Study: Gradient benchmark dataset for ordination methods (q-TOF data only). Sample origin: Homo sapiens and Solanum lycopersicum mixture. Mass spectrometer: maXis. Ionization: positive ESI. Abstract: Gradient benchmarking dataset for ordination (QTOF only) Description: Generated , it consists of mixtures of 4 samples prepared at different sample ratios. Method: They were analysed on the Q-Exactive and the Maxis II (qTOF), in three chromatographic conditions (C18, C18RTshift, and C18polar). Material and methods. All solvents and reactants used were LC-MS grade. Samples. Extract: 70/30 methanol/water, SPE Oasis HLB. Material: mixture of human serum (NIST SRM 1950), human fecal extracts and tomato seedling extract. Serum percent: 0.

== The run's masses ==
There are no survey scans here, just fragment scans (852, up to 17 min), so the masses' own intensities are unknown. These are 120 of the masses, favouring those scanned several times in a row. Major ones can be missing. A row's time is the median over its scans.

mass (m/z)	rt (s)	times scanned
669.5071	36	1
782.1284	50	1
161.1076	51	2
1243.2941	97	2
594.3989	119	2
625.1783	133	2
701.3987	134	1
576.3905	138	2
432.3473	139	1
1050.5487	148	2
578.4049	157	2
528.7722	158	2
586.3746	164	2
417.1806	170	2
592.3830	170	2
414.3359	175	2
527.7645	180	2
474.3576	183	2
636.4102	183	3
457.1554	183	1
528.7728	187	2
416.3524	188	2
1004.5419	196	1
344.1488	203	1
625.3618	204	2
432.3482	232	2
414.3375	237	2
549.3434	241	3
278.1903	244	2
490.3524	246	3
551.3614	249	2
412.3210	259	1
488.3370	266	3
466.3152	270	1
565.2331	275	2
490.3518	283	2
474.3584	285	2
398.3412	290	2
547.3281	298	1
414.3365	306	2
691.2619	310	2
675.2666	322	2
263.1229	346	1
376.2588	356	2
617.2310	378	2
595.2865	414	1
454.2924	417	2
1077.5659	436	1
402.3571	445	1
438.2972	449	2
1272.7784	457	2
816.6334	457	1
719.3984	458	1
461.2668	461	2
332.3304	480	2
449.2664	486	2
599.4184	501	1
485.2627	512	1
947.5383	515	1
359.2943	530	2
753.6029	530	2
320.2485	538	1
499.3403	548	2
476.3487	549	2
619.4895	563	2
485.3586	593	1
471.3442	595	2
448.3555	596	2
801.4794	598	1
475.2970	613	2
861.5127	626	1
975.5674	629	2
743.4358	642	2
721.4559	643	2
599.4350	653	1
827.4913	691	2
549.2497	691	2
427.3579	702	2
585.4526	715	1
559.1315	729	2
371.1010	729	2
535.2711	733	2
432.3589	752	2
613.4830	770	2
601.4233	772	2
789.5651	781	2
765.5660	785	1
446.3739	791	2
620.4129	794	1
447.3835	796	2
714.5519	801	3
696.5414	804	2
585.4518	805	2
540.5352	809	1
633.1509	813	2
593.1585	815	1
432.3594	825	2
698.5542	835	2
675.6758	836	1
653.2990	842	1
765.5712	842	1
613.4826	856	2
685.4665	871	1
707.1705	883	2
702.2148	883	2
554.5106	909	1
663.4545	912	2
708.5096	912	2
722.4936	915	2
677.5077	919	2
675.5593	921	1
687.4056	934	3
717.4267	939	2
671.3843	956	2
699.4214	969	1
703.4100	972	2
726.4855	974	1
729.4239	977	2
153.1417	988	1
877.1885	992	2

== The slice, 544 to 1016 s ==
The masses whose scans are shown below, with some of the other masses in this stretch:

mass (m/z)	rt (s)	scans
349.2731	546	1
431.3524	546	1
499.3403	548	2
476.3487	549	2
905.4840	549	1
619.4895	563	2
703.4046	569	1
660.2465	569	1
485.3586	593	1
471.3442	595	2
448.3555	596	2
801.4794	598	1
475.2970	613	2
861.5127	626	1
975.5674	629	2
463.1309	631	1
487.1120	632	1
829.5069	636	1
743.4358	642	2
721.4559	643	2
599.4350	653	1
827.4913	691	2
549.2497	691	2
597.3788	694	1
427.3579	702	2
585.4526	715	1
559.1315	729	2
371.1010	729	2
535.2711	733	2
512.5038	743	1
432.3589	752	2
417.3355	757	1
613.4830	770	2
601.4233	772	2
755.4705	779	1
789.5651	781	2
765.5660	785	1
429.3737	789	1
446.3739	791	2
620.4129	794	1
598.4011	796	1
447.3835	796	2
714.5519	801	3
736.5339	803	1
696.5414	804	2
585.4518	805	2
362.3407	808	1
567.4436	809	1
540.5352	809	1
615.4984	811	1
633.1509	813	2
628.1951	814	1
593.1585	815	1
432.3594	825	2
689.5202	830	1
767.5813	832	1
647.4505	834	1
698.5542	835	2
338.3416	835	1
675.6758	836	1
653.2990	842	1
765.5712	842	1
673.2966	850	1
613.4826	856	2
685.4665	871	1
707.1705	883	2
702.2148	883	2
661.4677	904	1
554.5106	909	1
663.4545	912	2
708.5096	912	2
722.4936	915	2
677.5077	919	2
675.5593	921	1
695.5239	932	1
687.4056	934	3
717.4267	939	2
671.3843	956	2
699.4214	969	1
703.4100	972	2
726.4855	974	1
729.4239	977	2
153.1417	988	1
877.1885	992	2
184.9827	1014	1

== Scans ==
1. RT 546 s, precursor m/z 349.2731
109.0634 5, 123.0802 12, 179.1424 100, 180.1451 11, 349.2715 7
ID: Small ions: 123.0802 C8H11O+. Ranked ion formulas (unconfirmed): C22H37O3+ 0.48.

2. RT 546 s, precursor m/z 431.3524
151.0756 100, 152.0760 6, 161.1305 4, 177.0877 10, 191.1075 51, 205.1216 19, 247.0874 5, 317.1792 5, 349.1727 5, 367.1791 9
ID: Best ion formula, uncertain: C28H47O3+. A better scan would help confirm this.
Peak formulas, by exact mass:
- 205.1216 C13H17O2+
- 151.0756 C9H11O2+

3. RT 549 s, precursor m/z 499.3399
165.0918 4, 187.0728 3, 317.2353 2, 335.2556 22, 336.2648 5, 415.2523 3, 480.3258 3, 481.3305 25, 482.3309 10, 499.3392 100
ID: C29H48NaO5+; most likely C29H48O5 as [M+Na]+. No structure assigned.

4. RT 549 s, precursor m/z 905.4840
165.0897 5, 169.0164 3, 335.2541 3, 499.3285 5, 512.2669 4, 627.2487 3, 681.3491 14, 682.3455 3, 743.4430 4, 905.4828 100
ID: Best ion formula, uncertain: C46H74NaO16+. A better scan would help confirm this.
Peak formulas, by exact mass:
- 905.4828 precursor
- 743.4430 C35H67O16+ (C11H7Na lost)
- 681.3491 C35H53O13+
- 335.2541 C19H36NaO3+
- 165.0897 C10H13O2+

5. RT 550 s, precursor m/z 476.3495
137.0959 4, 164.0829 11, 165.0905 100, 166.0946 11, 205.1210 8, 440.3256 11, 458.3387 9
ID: Ranked ion formulas (unconfirmed): C27H46N3O4+ 0.22; C30H47NNaO2+ 0.10.

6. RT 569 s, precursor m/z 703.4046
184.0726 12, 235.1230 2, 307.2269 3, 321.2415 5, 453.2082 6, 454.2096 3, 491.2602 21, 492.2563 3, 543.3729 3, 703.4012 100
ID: Unknown.

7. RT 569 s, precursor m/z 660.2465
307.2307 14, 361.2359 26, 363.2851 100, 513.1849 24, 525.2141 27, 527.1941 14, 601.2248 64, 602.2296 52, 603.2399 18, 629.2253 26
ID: Unknown.

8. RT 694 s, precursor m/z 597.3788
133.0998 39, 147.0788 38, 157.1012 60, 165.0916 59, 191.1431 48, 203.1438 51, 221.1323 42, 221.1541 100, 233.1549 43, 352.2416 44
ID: Small ions: 157.1012 C12H13+.

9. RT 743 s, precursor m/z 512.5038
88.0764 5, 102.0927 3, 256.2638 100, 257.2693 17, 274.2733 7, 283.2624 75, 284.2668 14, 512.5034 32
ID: Composition C32H66NO3+; not identified further. A better scan would help confirm this.
Peak formulas, by exact mass:
- 512.5034 precursor
- 283.2624 C18H35O2+
- 274.2733 C16H36NO2+
- 256.2638 C16H34NO+
- 88.0764 C4H10NO+
Possible structures for C32H65NO3 [M+H]+ (probability):
- 0.10 2-[dodecyl(2-hydroxyethyl)amino]ethyl hexadecanoate, CCCCCCCCCCCCCCCC(=O)OCCN(CCO)CCCCCCCCCCCC
- 0.90 other

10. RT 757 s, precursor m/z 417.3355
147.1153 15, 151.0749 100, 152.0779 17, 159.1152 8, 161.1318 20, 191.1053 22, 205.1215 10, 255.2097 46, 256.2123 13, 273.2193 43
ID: [M+H]+ of C27H44O3; a weak lead is Tigogenin, CC1CCC2(OC1)OC1CC3C4CCC5CC(O)CCC5(C)C4CCC3(C)C1C2C or something close to it. A better scan would help confirm this.
Peak formulas, by exact mass:
- 273.2193 C19H29O+ (C8H16O2 lost)
- 255.2097 C19H27+ (C8H18O3 lost)
- 205.1215 C13H17O2+
- 191.1053 C12H15O2+
- 161.1318 C12H17+
- 151.0749 C9H11O2+
Possible structures for C27H44O3 [M+H]+ (probability):
- 0.31 Tigogenin, CC1CCC2(OC1)OC1CC3C4CCC5CC(O)CCC5(C)C4CCC3(C)C1C2C
- 0.17 CC1CCC2(OC1)OC1CC3C4CCC5CCC(O)CC5(C)C4CCC3(C)C1C2C
- 0.06 CC1CCC2(OC1)OC1CC3C4CCC5CCCCC5(C)C4CC(O)C3(C)C1C2C
- 0.04 CC1=C(CCC(C)CO)OC2CC3C4CCC5CC(O)CCC5(C)C4CCC3(C)C12
- 0.42 other

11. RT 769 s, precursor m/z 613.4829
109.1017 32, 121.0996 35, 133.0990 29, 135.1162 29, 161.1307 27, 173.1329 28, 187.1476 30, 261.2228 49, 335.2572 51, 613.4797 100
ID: Best ion formula, uncertain: C39H65O5+.
Peak formulas, by exact mass:
- 613.4797 precursor
- 335.2572 C21H35O3+
- 187.1476 C14H19+
- 173.1329 C13H17+
- 135.1162 C10H15+
- 109.1017 C8H13+

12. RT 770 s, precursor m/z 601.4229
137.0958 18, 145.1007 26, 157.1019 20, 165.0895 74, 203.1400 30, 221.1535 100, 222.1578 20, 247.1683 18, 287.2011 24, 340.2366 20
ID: Best ion formula, uncertain: C40H57O4+.
Peak formulas, by exact mass:
- 287.2011 C19H27O2+
- 247.1683 C16H23O2+
- 221.1535 C14H21O2+
- 145.1007 C11H13+
- 137.0958 C9H13O+

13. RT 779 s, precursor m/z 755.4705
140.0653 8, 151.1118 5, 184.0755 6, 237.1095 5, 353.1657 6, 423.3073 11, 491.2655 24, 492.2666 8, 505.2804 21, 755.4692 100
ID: Best ion formula, uncertain: C42H68NaO10+.
Peak formulas, by exact mass:
- 755.4692 precursor
- 505.2804 C28H41O8+
- 491.2655 C27H39O8+
- 423.3073 C23H44NaO5+
- 237.1095 C11H18NaO4+
- 151.1118 C10H15O+

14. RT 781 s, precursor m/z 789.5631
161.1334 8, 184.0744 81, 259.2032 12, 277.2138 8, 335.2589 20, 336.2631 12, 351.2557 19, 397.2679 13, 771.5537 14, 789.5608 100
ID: Losses from the precursor: H2O to 771.5537.

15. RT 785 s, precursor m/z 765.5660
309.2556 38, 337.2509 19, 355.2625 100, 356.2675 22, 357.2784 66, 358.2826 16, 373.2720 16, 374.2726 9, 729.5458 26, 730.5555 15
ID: Best ion formula, uncertain: C48H77O7+.
Peak formulas, by exact mass:
- 729.5458 C48H73O5+ (2 H2O lost)
- 373.2720 C24H37O3+
- 357.2784 C24H37O2+
- 355.2625 C24H35O2+
- 337.2509 C24H33O+
- 309.2556 C23H33+
Possible structures for C48H76O7 [M+H]+ (probability):
- 0.16 CC(CCC(=O)OC1CCC2(C)C(CCC3C2CC(O)C2(C)C(C(C)CCC(=O)O)CCC32)C1)C1CCC2C3CCC4CC(O)CCC4(C)C3CC(=O)C12C
- 0.84 other

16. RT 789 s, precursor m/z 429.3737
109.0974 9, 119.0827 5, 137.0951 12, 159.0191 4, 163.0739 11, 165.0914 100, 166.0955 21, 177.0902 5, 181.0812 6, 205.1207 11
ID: Best ion formula, uncertain: C29H49O2+. A better scan would help confirm this.
Peak formulas, by exact mass:
- 177.0902 C11H13O2+
- 165.0914 C10H13O2+
- 137.0951 C9H13O+

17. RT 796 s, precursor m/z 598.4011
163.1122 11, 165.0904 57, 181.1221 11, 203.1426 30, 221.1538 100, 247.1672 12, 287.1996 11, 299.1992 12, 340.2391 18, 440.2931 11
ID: Small ions: 163.1122 C11H15O+.

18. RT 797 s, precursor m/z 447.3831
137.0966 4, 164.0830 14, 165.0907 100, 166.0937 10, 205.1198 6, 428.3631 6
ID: Best ion formula, uncertain: C29H51O3+. This ion alone may not settle the call.
Peak formulas, by exact mass:
- 165.0907 C10H13O2+
- 164.0830 C10H12O2+•

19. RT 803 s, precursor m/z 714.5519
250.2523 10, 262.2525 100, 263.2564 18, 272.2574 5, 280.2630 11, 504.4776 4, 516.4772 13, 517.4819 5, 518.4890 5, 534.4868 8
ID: C40H76NO9+; most likely C40H75NO9 as [M+H]+. No structure assigned. Class: Sphingolipids.
Peak formulas, by exact mass:
- 534.4868 C34H64NO3+ (C6H12O6 lost)
- 516.4772 C34H62NO2+ (C6H14O7 lost)
- 504.4776 C33H62NO2+
- 280.2630 C18H34NO+
- 272.2574 C16H34NO2+
- 262.2525 C18H32N+
- 250.2523 C17H32N+

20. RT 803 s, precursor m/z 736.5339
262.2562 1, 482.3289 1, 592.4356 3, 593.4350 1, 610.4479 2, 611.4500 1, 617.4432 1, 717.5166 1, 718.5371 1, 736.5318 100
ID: Comes out with scan 19, and together they fit one molecule, C40H75NO9, as [M+H]+ there and [M+Na]+ here. That would make the ion C40H75NNaO9+.

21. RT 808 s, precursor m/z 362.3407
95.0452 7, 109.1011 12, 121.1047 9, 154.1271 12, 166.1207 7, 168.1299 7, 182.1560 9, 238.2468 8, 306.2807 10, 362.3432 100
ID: Best ion formula, uncertain: C24H44NO+. A better scan would help confirm this.

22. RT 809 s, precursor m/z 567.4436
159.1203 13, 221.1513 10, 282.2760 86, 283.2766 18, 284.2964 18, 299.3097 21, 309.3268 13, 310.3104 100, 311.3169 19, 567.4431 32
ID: No annotation.

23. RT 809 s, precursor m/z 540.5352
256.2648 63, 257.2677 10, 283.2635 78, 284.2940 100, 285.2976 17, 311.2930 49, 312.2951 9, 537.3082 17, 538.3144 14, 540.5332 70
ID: Composition C34H70NO3+; not identified further. A better scan would help confirm this.
Peak formulas, by exact mass:
- 540.5332 precursor
- 311.2930 C20H39O2+
- 284.2940 C18H38NO+
- 283.2635 C18H35O2+

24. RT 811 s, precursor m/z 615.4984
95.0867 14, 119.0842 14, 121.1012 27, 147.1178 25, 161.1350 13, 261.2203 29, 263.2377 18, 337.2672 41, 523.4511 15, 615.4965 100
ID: Composition C39H67O5+; not identified further.

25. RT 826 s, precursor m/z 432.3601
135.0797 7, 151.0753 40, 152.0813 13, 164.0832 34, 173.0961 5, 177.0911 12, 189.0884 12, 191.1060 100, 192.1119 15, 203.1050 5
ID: Ranked ion formulas (unconfirmed): C26H46N3O2+ 0.46.

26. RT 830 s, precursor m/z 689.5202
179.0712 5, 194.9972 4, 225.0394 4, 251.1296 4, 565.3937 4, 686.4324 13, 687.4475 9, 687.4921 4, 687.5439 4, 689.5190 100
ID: Best ion formula, uncertain: C37H74N2O7P+. A better scan would help confirm this.

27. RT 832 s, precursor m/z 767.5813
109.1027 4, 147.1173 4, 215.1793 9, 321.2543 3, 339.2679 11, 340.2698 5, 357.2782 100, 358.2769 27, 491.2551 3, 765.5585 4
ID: C48H79O7+; most likely C48H78O7 as [M+H]+. No structure assigned. Class: Steroids and steroid derivatives. A better scan would help confirm this.
Peak formulas, by exact mass:
- 357.2782 C24H37O2+
- 339.2679 C24H35O+
- 215.1793 C16H23+
- 147.1173 C11H15+
Possible structures for C48H78O7 [M+H]+ (probability):
- 0.12 CC(CCC(=O)OC1CCC2(C)C(C1)CC(O)C1C2CCC2(C)C(C(C)CCC(=O)O)CCC12)C1CCC2C3C(O)CC4CC(O)CCC4(C)C3CCC12C
- 0.03 CC(CCC(=O)O)C1CCC2C3C(O)CC4CC(OC(=O)CCC(C)C5CCC6C7CCC8CC(O)CCC8(C)C7CC(O)C56C)CCC4(C)C3CCC12C
- 0.03 CC(CCC(=O)OC1CCC2(C)C(CCC3C2CC(O)C2(C)C(C(C)CCC(=O)O)CCC32)C1)C1CCC2C3CCC4CC(O)CCC4(C)C3CC(O)C12C
- 0.03 CC(CCC(=O)OC1CCC2(C)C(CCC3C2CC(O)C2(C)C(C(C)CCC(=O)O)CCC32)C1)C1CCC2C3C(O)CC4CC(O)CCC4(C)C3CCC12C
- 0.79 other

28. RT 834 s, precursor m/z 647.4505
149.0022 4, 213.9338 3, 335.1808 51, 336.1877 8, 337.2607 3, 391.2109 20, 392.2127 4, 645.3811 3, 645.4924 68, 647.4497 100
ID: Best ion formula, uncertain: C36H64NaO8+. A better scan would help confirm this.

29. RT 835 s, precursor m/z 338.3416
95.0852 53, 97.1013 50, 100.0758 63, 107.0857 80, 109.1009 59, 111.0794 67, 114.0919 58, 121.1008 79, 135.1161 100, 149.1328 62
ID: C22H44NO+; most likely C22H43NO as [M+H]+. No structure assigned. Class: Fatty Acyls.
Peak formulas, by exact mass:
- 149.1328 C11H17+
- 135.1161 C10H15+
- 121.1008 C9H13+
- 114.0919 C6H12NO+
- 111.0794 C7H11O+
- 109.1009 C8H13+
- 107.0857 C8H11+
- 100.0758 C5H10NO+
- 97.1013 C7H13+
- 95.0852 C7H11+

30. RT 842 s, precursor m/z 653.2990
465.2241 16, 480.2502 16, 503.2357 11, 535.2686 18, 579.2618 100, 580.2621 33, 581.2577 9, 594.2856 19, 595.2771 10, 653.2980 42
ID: C37H41N4O7+; most likely C37H40N4O7 as [M+H]+. No structure assigned.
Peak formulas, by exact mass:
- 653.2980 precursor
- 595.2771 C36H39N2O6+ (CH2N2O lost)
- 579.2618 C34H35N4O5+ (C3H6O2 lost)
- 503.2357 C36H29N3+•

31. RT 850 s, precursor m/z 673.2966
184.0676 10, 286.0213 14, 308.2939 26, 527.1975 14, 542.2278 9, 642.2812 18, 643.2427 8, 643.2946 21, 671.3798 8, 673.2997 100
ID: Best ion formula, uncertain: C38H42N4NaO6+. This ion alone may not settle the call.

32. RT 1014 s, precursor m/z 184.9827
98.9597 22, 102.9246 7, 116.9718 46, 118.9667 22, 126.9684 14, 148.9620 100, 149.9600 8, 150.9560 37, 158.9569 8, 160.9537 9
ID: Likely inorganic or metal-containing ion.

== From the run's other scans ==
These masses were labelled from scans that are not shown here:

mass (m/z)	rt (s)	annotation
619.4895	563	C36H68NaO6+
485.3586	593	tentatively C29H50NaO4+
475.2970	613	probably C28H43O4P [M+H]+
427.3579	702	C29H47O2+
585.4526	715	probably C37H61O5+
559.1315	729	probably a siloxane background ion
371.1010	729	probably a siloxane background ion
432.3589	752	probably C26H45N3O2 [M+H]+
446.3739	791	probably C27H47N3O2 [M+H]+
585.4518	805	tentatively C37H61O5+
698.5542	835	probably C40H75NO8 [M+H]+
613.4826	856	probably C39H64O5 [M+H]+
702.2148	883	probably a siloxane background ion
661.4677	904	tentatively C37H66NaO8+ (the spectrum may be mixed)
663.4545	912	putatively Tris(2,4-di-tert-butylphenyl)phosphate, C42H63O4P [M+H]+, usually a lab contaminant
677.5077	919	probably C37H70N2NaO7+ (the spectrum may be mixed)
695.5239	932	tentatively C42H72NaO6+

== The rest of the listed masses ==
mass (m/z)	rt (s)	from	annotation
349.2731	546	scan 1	unlabelled
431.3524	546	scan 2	tentatively C28H47O3+
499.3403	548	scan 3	probably C29H48O5 [M+Na]+
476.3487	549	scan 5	unlabelled
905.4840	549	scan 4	tentatively C46H74NaO16+
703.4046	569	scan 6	unlabelled
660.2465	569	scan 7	unlabelled
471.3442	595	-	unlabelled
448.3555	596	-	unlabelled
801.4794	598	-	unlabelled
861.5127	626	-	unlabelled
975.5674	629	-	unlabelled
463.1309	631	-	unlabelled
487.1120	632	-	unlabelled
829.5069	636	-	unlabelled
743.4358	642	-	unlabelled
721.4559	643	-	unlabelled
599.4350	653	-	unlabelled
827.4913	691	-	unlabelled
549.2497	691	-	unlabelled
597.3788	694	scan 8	unlabelled
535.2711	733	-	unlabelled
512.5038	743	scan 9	probably C32H66NO3+
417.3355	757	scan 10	tentatively Tigogenin or an isomer, C27H44O3 [M+H]+
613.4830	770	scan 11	tentatively C39H65O5+
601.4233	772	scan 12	tentatively C40H57O4+
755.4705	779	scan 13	tentatively C42H68NaO10+
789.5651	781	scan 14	unlabelled
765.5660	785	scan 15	tentatively C48H77O7+
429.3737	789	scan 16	tentatively C29H49O2+
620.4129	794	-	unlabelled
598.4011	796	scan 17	unlabelled
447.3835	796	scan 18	tentatively C29H51O3+
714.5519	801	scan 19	probably C40H75NO9 [M+H]+
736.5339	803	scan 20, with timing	probably [M+Na]+ of the molecule that gives 714.5519 (C40H75NO9)
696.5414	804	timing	probably [M+H-H2O]+ of the molecule that gives 714.5519 (C40H75NO9)
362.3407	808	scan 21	tentatively C24H44NO+
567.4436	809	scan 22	unlabelled
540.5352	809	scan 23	probably C34H70NO3+
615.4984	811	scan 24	probably C39H67O5+
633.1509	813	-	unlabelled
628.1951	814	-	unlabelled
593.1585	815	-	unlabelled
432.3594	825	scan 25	unlabelled
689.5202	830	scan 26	tentatively C37H74N2O7P+
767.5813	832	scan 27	probably C48H78O7 [M+H]+
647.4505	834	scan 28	tentatively C36H64NaO8+
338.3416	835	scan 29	probably C22H43NO [M+H]+
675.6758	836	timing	probably [2M+H]+ of the molecule that gives 338.3416 (C22H43NO)
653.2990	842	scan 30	probably C37H40N4O7 [M+H]+
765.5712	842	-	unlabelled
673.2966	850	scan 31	tentatively C38H42N4NaO6+
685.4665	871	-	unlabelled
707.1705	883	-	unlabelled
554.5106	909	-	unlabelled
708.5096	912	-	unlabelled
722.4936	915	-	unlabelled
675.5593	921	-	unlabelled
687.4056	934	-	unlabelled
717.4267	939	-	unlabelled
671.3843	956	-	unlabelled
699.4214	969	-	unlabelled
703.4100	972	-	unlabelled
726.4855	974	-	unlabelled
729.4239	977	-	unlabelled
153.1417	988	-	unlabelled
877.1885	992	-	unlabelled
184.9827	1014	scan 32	probably an inorganic or metal-containing ion

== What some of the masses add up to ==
- At 801 s, 3 masses probably come from one molecule, C40H75NO9: 714.5519 [M+H]+, 736.5339 [M+Na]+ and 696.5414 [M+H-H2O]+.
- At 835 s, 2 masses probably come from one molecule, C22H43NO: 338.3416 [M+H]+ and 675.6758 [2M+H]+.